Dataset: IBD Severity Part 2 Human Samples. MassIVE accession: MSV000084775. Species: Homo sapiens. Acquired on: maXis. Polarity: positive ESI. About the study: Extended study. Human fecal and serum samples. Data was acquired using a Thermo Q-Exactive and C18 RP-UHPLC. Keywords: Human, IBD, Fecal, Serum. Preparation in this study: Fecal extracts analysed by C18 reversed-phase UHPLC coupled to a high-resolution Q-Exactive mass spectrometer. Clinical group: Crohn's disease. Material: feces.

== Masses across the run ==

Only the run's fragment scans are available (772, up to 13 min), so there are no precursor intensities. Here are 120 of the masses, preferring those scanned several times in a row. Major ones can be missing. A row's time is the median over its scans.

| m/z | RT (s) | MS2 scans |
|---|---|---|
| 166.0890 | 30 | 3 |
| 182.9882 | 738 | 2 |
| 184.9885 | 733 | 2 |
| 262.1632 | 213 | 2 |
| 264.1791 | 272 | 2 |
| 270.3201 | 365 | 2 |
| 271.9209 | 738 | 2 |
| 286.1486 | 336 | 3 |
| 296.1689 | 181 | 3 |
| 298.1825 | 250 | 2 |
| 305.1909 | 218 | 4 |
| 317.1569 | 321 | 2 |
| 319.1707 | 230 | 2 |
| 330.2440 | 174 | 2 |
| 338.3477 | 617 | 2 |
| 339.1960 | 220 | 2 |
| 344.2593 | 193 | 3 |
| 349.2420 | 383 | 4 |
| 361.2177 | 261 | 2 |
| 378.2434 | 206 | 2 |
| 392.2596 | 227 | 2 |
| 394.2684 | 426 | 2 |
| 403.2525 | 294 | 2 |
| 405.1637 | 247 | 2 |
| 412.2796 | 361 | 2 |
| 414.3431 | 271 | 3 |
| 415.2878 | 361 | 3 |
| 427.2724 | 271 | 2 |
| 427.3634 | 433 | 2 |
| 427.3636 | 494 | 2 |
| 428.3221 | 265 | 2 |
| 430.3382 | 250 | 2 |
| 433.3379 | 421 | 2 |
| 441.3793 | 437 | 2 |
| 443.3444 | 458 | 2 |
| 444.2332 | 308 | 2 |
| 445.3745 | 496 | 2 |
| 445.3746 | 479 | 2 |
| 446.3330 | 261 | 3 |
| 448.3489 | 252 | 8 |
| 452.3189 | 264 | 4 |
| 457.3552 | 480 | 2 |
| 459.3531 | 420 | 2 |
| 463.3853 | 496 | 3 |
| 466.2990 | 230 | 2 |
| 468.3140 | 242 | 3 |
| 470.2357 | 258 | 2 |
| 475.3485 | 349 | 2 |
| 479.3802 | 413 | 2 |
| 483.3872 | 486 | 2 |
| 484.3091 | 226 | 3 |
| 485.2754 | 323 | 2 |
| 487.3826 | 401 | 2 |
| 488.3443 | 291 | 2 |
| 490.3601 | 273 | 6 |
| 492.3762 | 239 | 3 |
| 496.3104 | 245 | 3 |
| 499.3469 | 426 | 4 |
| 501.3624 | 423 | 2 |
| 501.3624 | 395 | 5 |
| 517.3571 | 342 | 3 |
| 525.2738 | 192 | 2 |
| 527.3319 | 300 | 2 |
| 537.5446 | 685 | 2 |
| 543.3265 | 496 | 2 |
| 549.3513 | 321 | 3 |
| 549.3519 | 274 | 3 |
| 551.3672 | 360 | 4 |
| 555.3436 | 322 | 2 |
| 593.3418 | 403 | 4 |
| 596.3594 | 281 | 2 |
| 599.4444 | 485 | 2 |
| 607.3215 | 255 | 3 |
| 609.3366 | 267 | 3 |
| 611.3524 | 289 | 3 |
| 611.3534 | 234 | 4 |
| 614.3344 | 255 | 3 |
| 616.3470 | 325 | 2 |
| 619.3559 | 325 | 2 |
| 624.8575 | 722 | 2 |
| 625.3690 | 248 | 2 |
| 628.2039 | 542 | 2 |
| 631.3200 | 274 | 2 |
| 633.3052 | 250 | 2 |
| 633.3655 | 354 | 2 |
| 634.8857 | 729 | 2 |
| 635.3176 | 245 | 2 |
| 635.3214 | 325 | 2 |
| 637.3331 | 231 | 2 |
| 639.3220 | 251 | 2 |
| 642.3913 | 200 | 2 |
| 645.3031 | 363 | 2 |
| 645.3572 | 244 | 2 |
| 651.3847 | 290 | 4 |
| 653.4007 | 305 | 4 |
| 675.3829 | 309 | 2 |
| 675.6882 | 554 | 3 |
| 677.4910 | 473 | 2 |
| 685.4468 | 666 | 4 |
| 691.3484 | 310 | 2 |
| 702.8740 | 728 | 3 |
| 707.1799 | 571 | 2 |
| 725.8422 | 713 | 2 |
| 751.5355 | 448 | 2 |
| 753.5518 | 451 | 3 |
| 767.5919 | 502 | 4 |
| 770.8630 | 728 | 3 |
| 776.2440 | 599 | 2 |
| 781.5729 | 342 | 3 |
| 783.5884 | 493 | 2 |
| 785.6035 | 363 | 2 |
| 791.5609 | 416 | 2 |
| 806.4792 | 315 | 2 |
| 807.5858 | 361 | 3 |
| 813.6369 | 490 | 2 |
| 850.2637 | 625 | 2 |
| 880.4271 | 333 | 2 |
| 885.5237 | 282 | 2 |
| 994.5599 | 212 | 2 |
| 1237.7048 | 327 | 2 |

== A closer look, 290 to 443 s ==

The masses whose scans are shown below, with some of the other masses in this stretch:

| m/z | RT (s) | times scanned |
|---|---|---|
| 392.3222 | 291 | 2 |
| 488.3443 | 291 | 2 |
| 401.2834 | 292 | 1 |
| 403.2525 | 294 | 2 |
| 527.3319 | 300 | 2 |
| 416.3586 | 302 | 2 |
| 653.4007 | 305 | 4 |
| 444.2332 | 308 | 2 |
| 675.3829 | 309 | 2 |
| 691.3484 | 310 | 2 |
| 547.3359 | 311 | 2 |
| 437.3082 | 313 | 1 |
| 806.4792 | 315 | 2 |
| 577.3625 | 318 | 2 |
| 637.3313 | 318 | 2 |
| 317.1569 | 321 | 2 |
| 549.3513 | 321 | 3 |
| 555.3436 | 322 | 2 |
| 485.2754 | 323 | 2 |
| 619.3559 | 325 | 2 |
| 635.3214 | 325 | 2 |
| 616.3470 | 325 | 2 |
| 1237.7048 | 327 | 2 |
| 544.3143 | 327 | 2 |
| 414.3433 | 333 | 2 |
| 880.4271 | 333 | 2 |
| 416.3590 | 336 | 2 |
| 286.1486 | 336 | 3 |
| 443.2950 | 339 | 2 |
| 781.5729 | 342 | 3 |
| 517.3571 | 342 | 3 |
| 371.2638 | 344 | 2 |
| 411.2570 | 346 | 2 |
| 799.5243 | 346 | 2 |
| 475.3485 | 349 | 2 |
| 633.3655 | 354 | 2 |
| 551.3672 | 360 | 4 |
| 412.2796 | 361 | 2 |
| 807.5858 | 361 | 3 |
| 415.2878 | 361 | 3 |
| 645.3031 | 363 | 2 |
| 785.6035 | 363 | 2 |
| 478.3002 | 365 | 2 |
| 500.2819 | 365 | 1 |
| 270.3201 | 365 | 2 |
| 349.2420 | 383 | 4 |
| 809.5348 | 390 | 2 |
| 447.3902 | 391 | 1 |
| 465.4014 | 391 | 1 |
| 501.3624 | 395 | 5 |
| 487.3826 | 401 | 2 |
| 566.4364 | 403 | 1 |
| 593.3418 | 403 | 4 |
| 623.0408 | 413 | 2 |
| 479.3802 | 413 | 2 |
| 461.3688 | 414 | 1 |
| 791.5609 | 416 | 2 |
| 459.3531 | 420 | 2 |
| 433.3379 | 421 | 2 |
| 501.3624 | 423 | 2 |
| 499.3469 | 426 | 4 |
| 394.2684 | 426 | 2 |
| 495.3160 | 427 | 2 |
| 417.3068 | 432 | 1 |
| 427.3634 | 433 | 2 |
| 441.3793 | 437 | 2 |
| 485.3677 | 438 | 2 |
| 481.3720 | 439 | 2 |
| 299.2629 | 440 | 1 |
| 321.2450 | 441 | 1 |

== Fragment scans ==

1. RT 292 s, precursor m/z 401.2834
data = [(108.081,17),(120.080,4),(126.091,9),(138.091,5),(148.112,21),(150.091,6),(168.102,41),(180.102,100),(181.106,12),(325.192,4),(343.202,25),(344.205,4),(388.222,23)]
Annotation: Ion formula probably C22H38N2NaO3+. Another ion of the same compound would help confirm this. (p = 0.53).
Annotated peaks: m/z 108.081 C7H10N+; m/z 120.080 C8H10N+; m/z 126.091 C7H12NO+; m/z 138.091 C8H12NO+; m/z 148.112 C10H14N+; m/z 150.091 C9H12NO+; m/z 168.102 C9H14NO2+; m/z 180.102 C10H14NO2+

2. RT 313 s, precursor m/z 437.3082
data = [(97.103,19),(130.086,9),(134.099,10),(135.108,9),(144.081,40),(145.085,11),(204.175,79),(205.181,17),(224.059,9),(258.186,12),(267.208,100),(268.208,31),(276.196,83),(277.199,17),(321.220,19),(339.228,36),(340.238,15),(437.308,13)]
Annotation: Likely formula C24H40N2O5 ([M+H]+, ion C24H41N2O5+). (p = 0.80).
Annotated peaks: m/z 130.086 C6H12NO2+; m/z 144.081 C10H10N+; m/z 204.175 C14H22N+; m/z 258.186 C17H24NO+; m/z 267.208 C15H27N2O2+; m/z 276.196 C17H26NO2+; m/z 321.220 C23H29O+

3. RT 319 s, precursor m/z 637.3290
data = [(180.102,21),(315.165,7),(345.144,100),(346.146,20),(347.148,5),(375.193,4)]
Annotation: Ion formula probably C34H45N4O8+. (p = 0.64).
Annotated peaks: m/z 180.102 C10H14NO2+

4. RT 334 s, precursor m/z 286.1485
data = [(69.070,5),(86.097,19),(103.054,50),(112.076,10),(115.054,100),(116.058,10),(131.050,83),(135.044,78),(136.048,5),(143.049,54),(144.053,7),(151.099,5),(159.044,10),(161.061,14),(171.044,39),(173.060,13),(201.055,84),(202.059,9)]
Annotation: [M+H]+ of C17H19NO3, probably Piperine, O=C(C=CC=Cc1ccc2c(c1)OCO2)N1CCCCC1. (p = 0.89). Class: Benzodioxoles.
Structure candidates for C17H19NO3 [M+H]+, most likely first: Piperine, O=C(C=CC=Cc1ccc2c(c1)OCO2)N1CCCCC1, p=0.89; something else, p=0.11
Annotated peaks: m/z 69.070 C5H9+; m/z 86.097 C5H12N+ (piece *N1CCCCC1); m/z 103.054 C8H7+; m/z 112.076 C6H10NO+ (piece *C(=O)N1CCCCC1); m/z 115.054 C9H7+; m/z 131.050 C9H7O+; m/z 135.044 C8H7O2+; m/z 143.049 C10H7O+; m/z 159.044 C10H7O2+; m/z 161.061 C10H9O2+; m/z 171.044 C11H7O2+; m/z 173.060 C11H9O2+ (piece *C=CC=Cc1ccc2c(c1)OCO2); m/z 201.055 C12H9O3+ (piece *C(=O)C=CC=Cc1ccc2c(c1)OCO2)

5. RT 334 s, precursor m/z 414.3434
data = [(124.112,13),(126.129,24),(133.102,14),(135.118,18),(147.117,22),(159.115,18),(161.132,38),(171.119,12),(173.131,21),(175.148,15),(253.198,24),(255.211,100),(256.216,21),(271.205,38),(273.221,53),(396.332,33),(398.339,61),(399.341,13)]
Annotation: [M+H]+ of C27H43NO2; best candidate, uncertain: Solasodine, CC1CCC2(NC1)OC1CC3C4CC=C5CC(O)CCC5(C)C4CCC3(C)C1C2C. (p = 0.58).
Structure candidates for C27H43NO2 [M+H]+, most likely first: Solasodine, CC1CCC2(NC1)OC1CC3C4CC=C5CC(O)CCC5(C)C4CCC3(C)C1C2C, p=0.58; CC1CCC2(NC1)OC1CC3C4CCC5CCC=C(O)C5(C)C4CCC3(C)C1C2C, p=0.03; something else, p=0.39
Annotated peaks: m/z 124.112 C8H14N+; m/z 133.102 C10H13+; m/z 147.117 C11H15+; m/z 159.115 C12H15+; m/z 161.132 C12H17+; m/z 173.131 C13H17+; m/z 175.148 C13H19+; m/z 255.211 C19H27+; m/z 271.205 C19H27O+; m/z 273.221 C19H29O+

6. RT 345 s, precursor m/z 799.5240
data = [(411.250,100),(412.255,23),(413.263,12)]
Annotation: Ion formula C48H72NaO8+; adduct and structure open. A better scan would help confirm this. (p = 0.93)

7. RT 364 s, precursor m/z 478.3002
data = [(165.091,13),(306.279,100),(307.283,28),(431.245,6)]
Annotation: [M+H]+ of C23H44NO7P; a weak lead is GP-NAE 18:2, CCCCCC=CCC=CCCCCCCCC(=O)NCCOP(=O)(O)OCC(O)CO or something close to it. (p = 0.64).
Annotated peaks: m/z 165.091 C10H13O2+; m/z 306.279 C20H36NO+

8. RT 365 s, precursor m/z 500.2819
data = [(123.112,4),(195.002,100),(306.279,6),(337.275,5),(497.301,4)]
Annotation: Elutes with scan 7, and together they fit one molecule, C23H44NO7P, as [M+H]+ there and [M+Na]+ here. That would make the ion C23H44NNaO7P+.
Structure candidates for C23H44NO7P [M+Na]+, most likely first: GP-NAE 18:2, CCCCCC=CCC=CCCCCCCCC(=O)NCCOP(=O)(O)OCC(O)CO, p=0.35; CCCCCC=CCC=CCCCCCCCC(=O)C(CN)OP(=O)(O)OCC(O)CO, p=0.03; something else, p=0.62
Annotated peaks: m/z 306.279 C20H36NO+; m/z 337.275 C21H37O3+

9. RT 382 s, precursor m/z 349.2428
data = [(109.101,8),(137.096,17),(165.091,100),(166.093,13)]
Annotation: [M+H]+ of C21H32O4; best candidate, uncertain: 7'-Carboxy-alpha-chromanol, Cc1c(C)c2c(c(C)c1O)CCC(C)(CCCC(C)CCC(=O)O)O2. (p = 0.66).
Structure candidates for C21H32O4 [M+H]+, most likely first: 7'-Carboxy-alpha-chromanol, Cc1c(C)c2c(c(C)c1O)CCC(C)(CCCC(C)CCC(=O)O)O2, p=0.66; something else, p=0.34
Annotated peaks: m/z 109.101 C8H13+; m/z 137.096 C9H13O+; m/z 165.091 C10H13O2+

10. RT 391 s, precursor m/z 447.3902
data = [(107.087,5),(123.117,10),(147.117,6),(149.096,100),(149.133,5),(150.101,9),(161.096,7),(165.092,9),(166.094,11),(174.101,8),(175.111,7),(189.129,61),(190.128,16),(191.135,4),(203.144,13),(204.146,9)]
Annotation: Likely formula C29H50O3 ([M+H]+, ion C29H51O3+). (p = 0.73).
Structure candidates for C29H50O3 [M+H]+, most likely first: Tocopherylquinone, CC1=C(C)C(=O)C(CCC(C)(O)CCCC(C)CCCC(C)CCCC(C)C)=C(C)C1=O, p=0.21; 13-hydroxy-alpha-tocopherol, Cc1c(C)c2c(c(C)c1O)CCC(C)(CCCC(C)CCCC(C)CCCC(C)CO)O2, p=0.15; Cc1c(C)c2c(c(C)c1O)CCC(C)(CCCC(C)CCCC(C)CCCC(C)(C)O)O2, p=0.13; Cc1c(C)c2c(c(C)c1O)CCC(C)(CCCC(C)CCCC(C)CCC(O)C(C)C)O2, p=0.06; something else, p=0.45
Annotated peaks: m/z 107.087 C8H11+; m/z 123.117 C9H15+; m/z 147.117 C11H15+; m/z 149.096 C10H13O+; m/z 149.133 C11H17+; m/z 161.096 C11H13O+; m/z 165.092 C10H13O2+; m/z 175.111 C12H15O+; m/z 203.144 C14H19O+

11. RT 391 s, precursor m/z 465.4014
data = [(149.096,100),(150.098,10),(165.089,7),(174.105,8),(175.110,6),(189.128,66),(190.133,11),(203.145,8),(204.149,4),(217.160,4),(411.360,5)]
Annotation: Likely formula C29H52O4 ([M+H]+, ion C29H53O4+). (p = 0.76).
Annotated peaks: m/z 149.096 C10H13O+; m/z 165.089 C10H13O2+; m/z 175.110 C12H15O+; m/z 189.128 C13H17O+; m/z 217.160 C15H21O+; m/z 411.360 C29H47O+

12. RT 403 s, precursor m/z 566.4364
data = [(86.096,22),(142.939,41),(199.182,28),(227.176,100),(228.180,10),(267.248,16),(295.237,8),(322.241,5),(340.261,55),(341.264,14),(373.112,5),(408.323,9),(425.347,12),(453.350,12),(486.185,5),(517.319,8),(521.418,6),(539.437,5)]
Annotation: Likely formula C30H55N5O5 ([M+H]+, ion C30H56N5O5+). (p = 0.95).
Structure candidates for C30H55N5O5 [M+H]+, most likely first: CC(C)CC1NC(=O)C(CC(C)C)NC(=O)C(CC(C)C)NC(=O)C(CC(C)C)NC(=O)C(CC(C)C)NC1=O, p=0.19; Viscumamide, CCC(C)C1NC(=O)C(CC(C)C)NC(=O)C(C(C)CC)NC(=O)C(CC(C)C)NC(=O)C(CC(C)C)NC1=O, p=0.13; Clavatustide C, CCC(C)C1NC(=O)C(CC(C)C)NC(=O)C(CC(C)C)NC(=O)C(CC(C)C)NC(=O)C(C(C)CC)NC1=O, p=0.07; Cyclo-(L-Ile-Leu-Leu-Leu-Leu), CCC(C)C1NC(=O)C(CC(C)C)NC(=O)C(CC(C)C)NC(=O)C(CC(C)C)NC(=O)C(CC(C)C)NC1=O, p=0.07; something else, p=0.54
Annotated peaks: m/z 86.096 C5H12N+; m/z 199.182 C11H23N2O+; m/z 322.241 C13H32N5O4+; m/z 340.261 C18H34N3O3+

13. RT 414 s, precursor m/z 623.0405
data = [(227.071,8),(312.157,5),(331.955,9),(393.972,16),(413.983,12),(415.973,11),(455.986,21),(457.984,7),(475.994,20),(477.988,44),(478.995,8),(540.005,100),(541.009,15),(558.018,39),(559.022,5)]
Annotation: Likely inorganic or metal-containing ion. A better scan would help confirm this. (p = 0.77)

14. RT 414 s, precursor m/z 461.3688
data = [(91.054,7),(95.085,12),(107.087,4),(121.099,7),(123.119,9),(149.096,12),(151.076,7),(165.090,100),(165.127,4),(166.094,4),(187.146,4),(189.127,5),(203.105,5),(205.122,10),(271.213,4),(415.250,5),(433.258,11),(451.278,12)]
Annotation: [M+H]+ of C29H48O4; a weak lead is 13'-carboxy-alpha-tocopherol, Cc1c(C)c2c(c(C)c1O)CCC(C)(CCCC(C)CCCC(C)CCCC(C)C(=O)O)O2 or something close to it. (p = 0.51). Class: Prenol lipids.
Structure candidates for C29H48O4 [M+H]+, most likely first: 13'-carboxy-alpha-tocopherol, Cc1c(C)c2c(c(C)c1O)CCC(C)(CCCC(C)CCCC(C)CCCC(C)C(=O)O)O2, p=0.19; CCCC(Oc1c(C)c(C)c2c(c1C)CCC(C)(CCCC(C)CCCC(C)C)O2)C(=O)O, p=0.04; Cc1c(C)c2c(c(C)c1O)CCC(C)(CCCC(C)CCCC(CCCC(C)C)C(=O)O)O2 (in silico), p=0.03; something else, p=0.74
Annotated peaks: m/z 91.054 C7H7+; m/z 95.085 C7H11+; m/z 107.087 C8H11+; m/z 121.099 C9H13+; m/z 149.096 C10H13O+; m/z 151.076 C9H11O2+; m/z 165.090 C10H13O2+; m/z 165.127 C11H17O+; m/z 187.146 C14H19+; m/z 189.127 C13H17O+; m/z 203.105 C13H15O2+; m/z 205.122 C13H17O2+

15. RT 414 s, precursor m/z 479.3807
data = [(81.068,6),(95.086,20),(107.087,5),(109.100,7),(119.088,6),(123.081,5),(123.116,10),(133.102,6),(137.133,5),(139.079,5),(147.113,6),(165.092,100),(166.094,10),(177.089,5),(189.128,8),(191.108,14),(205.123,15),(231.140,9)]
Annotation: Ion formula probably C29H51O5+. Another ion of the same compound would help confirm this. (p = 0.84).
Annotated peaks: m/z 81.068 C6H9+; m/z 95.086 C7H11+; m/z 107.087 C8H11+; m/z 109.100 C8H13+; m/z 123.081 C8H11O+; m/z 123.116 C9H15+; m/z 133.102 C10H13+; m/z 137.133 C10H17+; m/z 165.092 C10H13O2+; m/z 177.089 C11H13O2+; m/z 189.128 C13H17O+; m/z 205.123 C13H17O2+

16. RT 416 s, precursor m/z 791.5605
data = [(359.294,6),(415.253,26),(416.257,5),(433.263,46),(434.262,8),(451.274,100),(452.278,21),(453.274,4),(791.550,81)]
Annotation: Ion formula C48H80KO6+; adduct and structure open. Another ion of the same compound would help confirm this. Some main peaks are unassigned, so the spectrum may be mixed.

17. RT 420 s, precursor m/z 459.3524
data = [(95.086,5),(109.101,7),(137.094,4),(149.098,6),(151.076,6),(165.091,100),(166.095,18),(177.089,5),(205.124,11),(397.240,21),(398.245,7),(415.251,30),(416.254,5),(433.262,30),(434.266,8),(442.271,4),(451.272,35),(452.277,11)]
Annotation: Ion formula probably C29H47O4+. A better scan would help confirm this. Some main peaks are unassigned, so the spectrum may be mixed.

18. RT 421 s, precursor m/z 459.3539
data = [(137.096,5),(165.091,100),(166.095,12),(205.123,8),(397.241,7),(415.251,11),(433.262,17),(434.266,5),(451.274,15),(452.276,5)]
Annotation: Ion formula probably C29H47O4+. A better scan would help confirm this. (p = 0.67).
Annotated peaks: m/z 137.096 C9H13O+; m/z 165.091 C10H13O2+; m/z 205.123 C13H17O2+

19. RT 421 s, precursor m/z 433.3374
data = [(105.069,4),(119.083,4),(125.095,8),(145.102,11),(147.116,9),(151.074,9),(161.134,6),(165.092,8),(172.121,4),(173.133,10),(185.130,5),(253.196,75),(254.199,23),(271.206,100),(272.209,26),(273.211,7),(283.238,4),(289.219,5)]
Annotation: [M+H]+ of C27H44O4; a weak lead is Gitogenin, CC1CCC2(OC1)OC1CC3C4CCC5CC(O)C(O)CC5(C)C4CCC3(C)C1C2C or something close to it. Some main peaks are unassigned, so the spectrum may be mixed.

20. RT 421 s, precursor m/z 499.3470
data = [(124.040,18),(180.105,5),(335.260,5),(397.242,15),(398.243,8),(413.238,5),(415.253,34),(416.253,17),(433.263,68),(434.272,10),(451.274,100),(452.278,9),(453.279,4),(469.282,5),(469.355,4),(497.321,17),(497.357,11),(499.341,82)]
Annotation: Ion formula probably C29H48NaO5+. A better scan would help confirm this. Some main peaks are unassigned, so the spectrum may be mixed.

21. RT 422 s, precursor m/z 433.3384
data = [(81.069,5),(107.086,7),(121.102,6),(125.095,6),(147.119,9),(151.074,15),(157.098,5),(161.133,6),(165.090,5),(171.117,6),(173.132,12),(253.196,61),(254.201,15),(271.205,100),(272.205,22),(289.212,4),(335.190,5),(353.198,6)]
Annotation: [M+H]+ of C27H44O4; a weak lead is Gitogenin, CC1CCC2(OC1)OC1CC3C4CCC5CC(O)C(O)CC5(C)C4CCC3(C)C1C2C or something close to it. (p = 0.51).
Structure candidates for C27H44O4 [M+H]+, most likely first: Gitogenin, CC1CCC2(OC1)OC1CC3C4CCC5CC(O)C(O)CC5(C)C4CCC3(C)C1C2C, p=0.39; Rockogenin, CC1CCC2(OC1)OC1CC3C4CCC5CC(O)CCC5(C)C4CC(O)C3(C)C1C2C, p=0.07; Chlorogenin, CC1CCC2(OC1)OC1CC3C4CC(O)C5CC(O)CCC5(C)C4CCC3(C)C1C2C, p=0.05; 5beta-spirostan-1beta,3alpha-diol, CC1CCC2(OC1)OC1CC3C4CCC5CC(O)CC(O)C5(C)C4CCC3(C)C1C2C, p=0.04; something else, p=0.45
Annotated peaks: m/z 81.069 C6H9+; m/z 107.086 C8H11+; m/z 121.102 C9H13+; m/z 125.095 C8H13O+; m/z 151.074 C9H11O2+; m/z 161.133 C12H17+; m/z 165.090 C10H13O2+; m/z 171.117 C13H15+; m/z 173.132 C13H17+; m/z 271.205 C19H27O+; m/z 289.212 C19H29O2+

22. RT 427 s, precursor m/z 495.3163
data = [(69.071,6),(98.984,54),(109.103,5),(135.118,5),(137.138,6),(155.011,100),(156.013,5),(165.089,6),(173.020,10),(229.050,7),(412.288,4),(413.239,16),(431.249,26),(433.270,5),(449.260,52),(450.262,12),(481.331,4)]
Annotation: A weak lead: LPG O-18:2, C24H47O8P, [M+H]+. (p = 0.59).
Annotated peaks: m/z 69.071 C5H9+; m/z 98.984 H4O4P+; m/z 135.118 C10H15+; m/z 165.089 C10H13O2+; m/z 173.020 C3H10O6P+; m/z 413.239 C22H38O5P+; m/z 431.249 C22H40O6P+; m/z 433.270 C22H42O6P+; m/z 449.260 C22H42O7P+

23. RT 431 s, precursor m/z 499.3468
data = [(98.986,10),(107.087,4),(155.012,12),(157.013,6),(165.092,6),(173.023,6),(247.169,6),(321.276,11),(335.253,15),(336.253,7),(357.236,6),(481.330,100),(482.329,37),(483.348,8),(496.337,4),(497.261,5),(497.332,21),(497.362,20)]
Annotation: Likely formula C29H48O5 ([M+Na]+, ion C29H48NaO5+). A better scan would help confirm this. (p = 0.92).
Structure candidates for C29H48O5 [M+Na]+, most likely first: Cc1c(C)c2c(c(C)c1O)CCC(C)(CCCC(C)CCCC(C)(O)CCCC(C)C(=O)O)O2 (in silico), p=0.14; CC1=C(C)C(=O)C(CCC(C)(O)CCCC(C)CCCC(C)CCCC(C)C(=O)O)=C(C)C1=O, p=0.10; something else, p=0.76
Annotated peaks: m/z 157.013 C6H5O5+; m/z 247.169 C16H23O2+; m/z 357.236 C21H34NaO3+; m/z 481.330 C29H46NaO4+

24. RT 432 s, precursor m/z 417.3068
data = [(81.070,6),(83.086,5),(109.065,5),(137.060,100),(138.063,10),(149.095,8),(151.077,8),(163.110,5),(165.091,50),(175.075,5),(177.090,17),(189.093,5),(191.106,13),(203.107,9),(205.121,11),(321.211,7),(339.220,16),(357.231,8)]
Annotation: Ion formula probably C26H41O4+. (p = 0.76).
Annotated peaks: m/z 81.070 C6H9+; m/z 83.086 C6H11+; m/z 109.065 C7H9O+; m/z 137.060 C8H9O2+; m/z 149.095 C10H13O+; m/z 163.110 C11H15O+; m/z 165.091 C10H13O2+; m/z 175.075 C11H11O2+; m/z 177.090 C11H13O2+; m/z 191.106 C12H15O2+; m/z 203.107 C13H15O2+; m/z 205.121 C13H17O2+

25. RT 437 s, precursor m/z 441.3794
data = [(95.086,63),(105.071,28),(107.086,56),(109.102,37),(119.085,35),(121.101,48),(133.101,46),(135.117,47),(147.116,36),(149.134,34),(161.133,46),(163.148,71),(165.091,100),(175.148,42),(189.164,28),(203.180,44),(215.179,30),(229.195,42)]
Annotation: Ion formula probably C30H49O2+. A better scan would help confirm this. (p = 0.82).
Annotated peaks: m/z 95.086 C7H11+; m/z 105.071 C8H9+; m/z 107.086 C8H11+; m/z 109.102 C8H13+; m/z 119.085 C9H11+; m/z 121.101 C9H13+; m/z 133.101 C10H13+; m/z 135.117 C10H15+; m/z 147.116 C11H15+; m/z 161.133 C12H17+; m/z 163.148 C12H19+; m/z 165.091 C10H13O2+; m/z 175.148 C13H19+; m/z 189.164 C14H21+; m/z 203.180 C15H23+; m/z 215.179 C16H23+; m/z 229.195 C17H25+

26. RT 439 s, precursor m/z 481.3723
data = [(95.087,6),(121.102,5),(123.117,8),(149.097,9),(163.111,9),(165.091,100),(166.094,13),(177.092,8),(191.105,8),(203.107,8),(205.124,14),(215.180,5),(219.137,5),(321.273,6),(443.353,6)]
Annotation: Ion formula probably C30H50NaO3+. A better scan would help confirm this. (p = 0.55).
Annotated peaks: m/z 95.087 C7H11+; m/z 121.102 C9H13+; m/z 123.117 C9H15+; m/z 149.097 C10H13O+; m/z 163.111 C11H15O+; m/z 165.091 C10H13O2+; m/z 177.092 C11H13O2+; m/z 203.107 C13H15O2+; m/z 215.180 C16H23+; m/z 321.273 C19H38NaO2+; m/z 443.353 C29H47O3+

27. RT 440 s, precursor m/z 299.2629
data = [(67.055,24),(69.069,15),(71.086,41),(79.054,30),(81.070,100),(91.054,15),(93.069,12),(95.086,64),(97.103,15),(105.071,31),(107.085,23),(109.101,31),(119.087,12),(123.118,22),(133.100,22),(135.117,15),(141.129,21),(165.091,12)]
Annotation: A weak lead: FA 18:1;O, C18H34O3, [M+H]+. (p = 0.54).
Annotated peaks: m/z 67.055 C5H7+; m/z 69.069 C5H9+; m/z 71.086 C5H11+; m/z 79.054 C6H7+; m/z 81.070 C6H9+; m/z 91.054 C7H7+; m/z 93.069 C7H9+; m/z 95.086 C7H11+; m/z 105.071 C8H9+; m/z 107.085 C8H11+; m/z 109.101 C8H13+; m/z 123.118 C9H15+; m/z 133.100 C10H13+; m/z 135.117 C10H15+

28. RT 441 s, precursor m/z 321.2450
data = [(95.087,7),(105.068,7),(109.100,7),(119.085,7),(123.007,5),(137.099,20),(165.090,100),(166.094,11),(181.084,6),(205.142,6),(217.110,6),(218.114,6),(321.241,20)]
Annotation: Comes out with scan 27, and the two masses fit one molecule, C18H34O3, as [M+H]+ there and [M+Na]+ here. Going by this scan only: Ion formula probably C20H33O3+. (p = 0.56).
Annotated peaks: m/z 95.087 C7H11+; m/z 105.068 C8H9+; m/z 109.100 C8H13+; m/z 119.085 C9H11+; m/z 165.090 C10H13O2+; m/z 181.084 C10H13O3+; m/z 321.241 precursor

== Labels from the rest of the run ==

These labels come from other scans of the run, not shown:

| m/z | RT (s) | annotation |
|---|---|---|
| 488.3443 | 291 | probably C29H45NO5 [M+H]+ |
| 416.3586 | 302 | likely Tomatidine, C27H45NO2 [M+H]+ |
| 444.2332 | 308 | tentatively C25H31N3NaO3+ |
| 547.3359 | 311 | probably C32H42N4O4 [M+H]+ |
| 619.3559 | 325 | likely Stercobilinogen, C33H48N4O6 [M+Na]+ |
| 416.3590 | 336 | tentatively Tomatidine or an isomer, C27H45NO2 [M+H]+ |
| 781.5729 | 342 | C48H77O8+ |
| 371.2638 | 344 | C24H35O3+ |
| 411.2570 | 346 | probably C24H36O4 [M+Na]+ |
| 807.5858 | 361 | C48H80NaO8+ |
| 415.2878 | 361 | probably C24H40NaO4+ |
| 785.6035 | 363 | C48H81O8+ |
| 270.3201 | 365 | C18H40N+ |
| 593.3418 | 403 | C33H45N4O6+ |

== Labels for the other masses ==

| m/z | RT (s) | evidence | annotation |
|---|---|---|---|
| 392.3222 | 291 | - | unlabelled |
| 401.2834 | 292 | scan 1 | tentatively C22H38N2NaO3+ |
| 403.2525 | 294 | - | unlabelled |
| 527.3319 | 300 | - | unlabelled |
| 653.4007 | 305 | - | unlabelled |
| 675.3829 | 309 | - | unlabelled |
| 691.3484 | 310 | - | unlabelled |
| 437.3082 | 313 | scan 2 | probably C24H40N2O5 [M+H]+ |
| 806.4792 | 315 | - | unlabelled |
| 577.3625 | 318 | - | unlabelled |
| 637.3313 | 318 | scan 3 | tentatively C34H45N4O8+ |
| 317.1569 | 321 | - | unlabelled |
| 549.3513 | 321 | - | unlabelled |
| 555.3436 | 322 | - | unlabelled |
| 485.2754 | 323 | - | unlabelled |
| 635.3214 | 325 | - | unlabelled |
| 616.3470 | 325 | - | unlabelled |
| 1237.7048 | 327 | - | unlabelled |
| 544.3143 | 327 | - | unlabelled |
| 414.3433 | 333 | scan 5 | tentatively Solasodine, C27H43NO2 [M+H]+ |
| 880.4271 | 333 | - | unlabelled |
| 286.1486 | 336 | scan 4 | likely Piperine, C17H19NO3 [M+H]+ |
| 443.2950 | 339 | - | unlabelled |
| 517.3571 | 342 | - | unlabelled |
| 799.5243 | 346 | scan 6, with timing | probably [2M+Na]+ of the molecule that gives 411.2570 (C24H36O4) |
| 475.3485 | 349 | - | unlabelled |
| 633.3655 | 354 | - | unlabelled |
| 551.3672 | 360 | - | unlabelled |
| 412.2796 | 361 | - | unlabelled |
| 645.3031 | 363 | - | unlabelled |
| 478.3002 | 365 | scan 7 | tentatively GP-NAE 18:2 or an isomer, C23H44NO7P [M+H]+ |
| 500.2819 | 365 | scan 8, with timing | probably [M+Na]+ of the molecule that gives 478.3002 (tentatively GP-NAE 18:2 or an isomer) |
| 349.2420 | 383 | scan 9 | tentatively 7'-Carboxy-alpha-chromanol, C21H32O4 [M+H]+ |
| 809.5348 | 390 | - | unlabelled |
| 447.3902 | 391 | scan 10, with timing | probably [M+H-H2O]+ of the molecule that gives 465.4014 (C29H52O4) |
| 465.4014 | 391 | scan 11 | probably C29H52O4 [M+H]+ |
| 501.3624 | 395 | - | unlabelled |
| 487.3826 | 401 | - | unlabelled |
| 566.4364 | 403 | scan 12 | probably C30H55N5O5 [M+H]+ |
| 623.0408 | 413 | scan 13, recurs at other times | probably an inorganic or metal-containing ion (perhaps background, or a peak's tail) |
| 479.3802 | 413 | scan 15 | tentatively C29H51O5+ |
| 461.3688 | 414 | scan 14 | tentatively 13'-carboxy-alpha-tocopherol or an isomer, C29H48O4 [M+H]+ |
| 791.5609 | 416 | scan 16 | probably C48H80KO6+ (the spectrum may be mixed) |
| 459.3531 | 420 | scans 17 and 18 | tentatively C29H47O4+ (the spectrum may be mixed) |
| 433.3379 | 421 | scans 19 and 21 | tentatively Gitogenin or an isomer, C27H44O4 [M+H]+ (the spectrum may be mixed) |
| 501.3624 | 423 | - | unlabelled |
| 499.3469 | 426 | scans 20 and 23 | probably C29H48O5 [M+Na]+ |
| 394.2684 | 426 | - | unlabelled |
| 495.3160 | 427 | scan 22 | tentatively LPG O-18:2, C24H47O8P [M+H]+ |
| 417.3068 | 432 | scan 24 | tentatively C26H41O4+ |
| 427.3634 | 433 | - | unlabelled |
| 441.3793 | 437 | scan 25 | tentatively C30H49O2+ |
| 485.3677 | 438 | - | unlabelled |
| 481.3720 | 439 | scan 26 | tentatively C30H50NaO3+ |
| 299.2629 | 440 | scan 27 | tentatively FA 18:1;O, C18H34O3 [M+H]+ |
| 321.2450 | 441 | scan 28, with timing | tentatively C20H33O3+, though it may just be [M+Na]+ of the molecule that gives 299.2629 (tentatively FA 18:1;O) |

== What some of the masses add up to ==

- At 346 s, 2 masses probably come from one molecule, C24H36O4: 411.2570 [M+Na]+ and 799.5243 [2M+Na]+.
- At 365 s, 2 masses probably come from one molecule, tentatively GP-NAE 18:2 or an isomer (C23H44NO7P): 478.3002 [M+H]+ and 500.2819 [M+Na]+.
- At 391 s, 2 masses probably come from one molecule, C29H52O4: 465.4014 [M+H]+ and 447.3902 [M+H-H2O]+.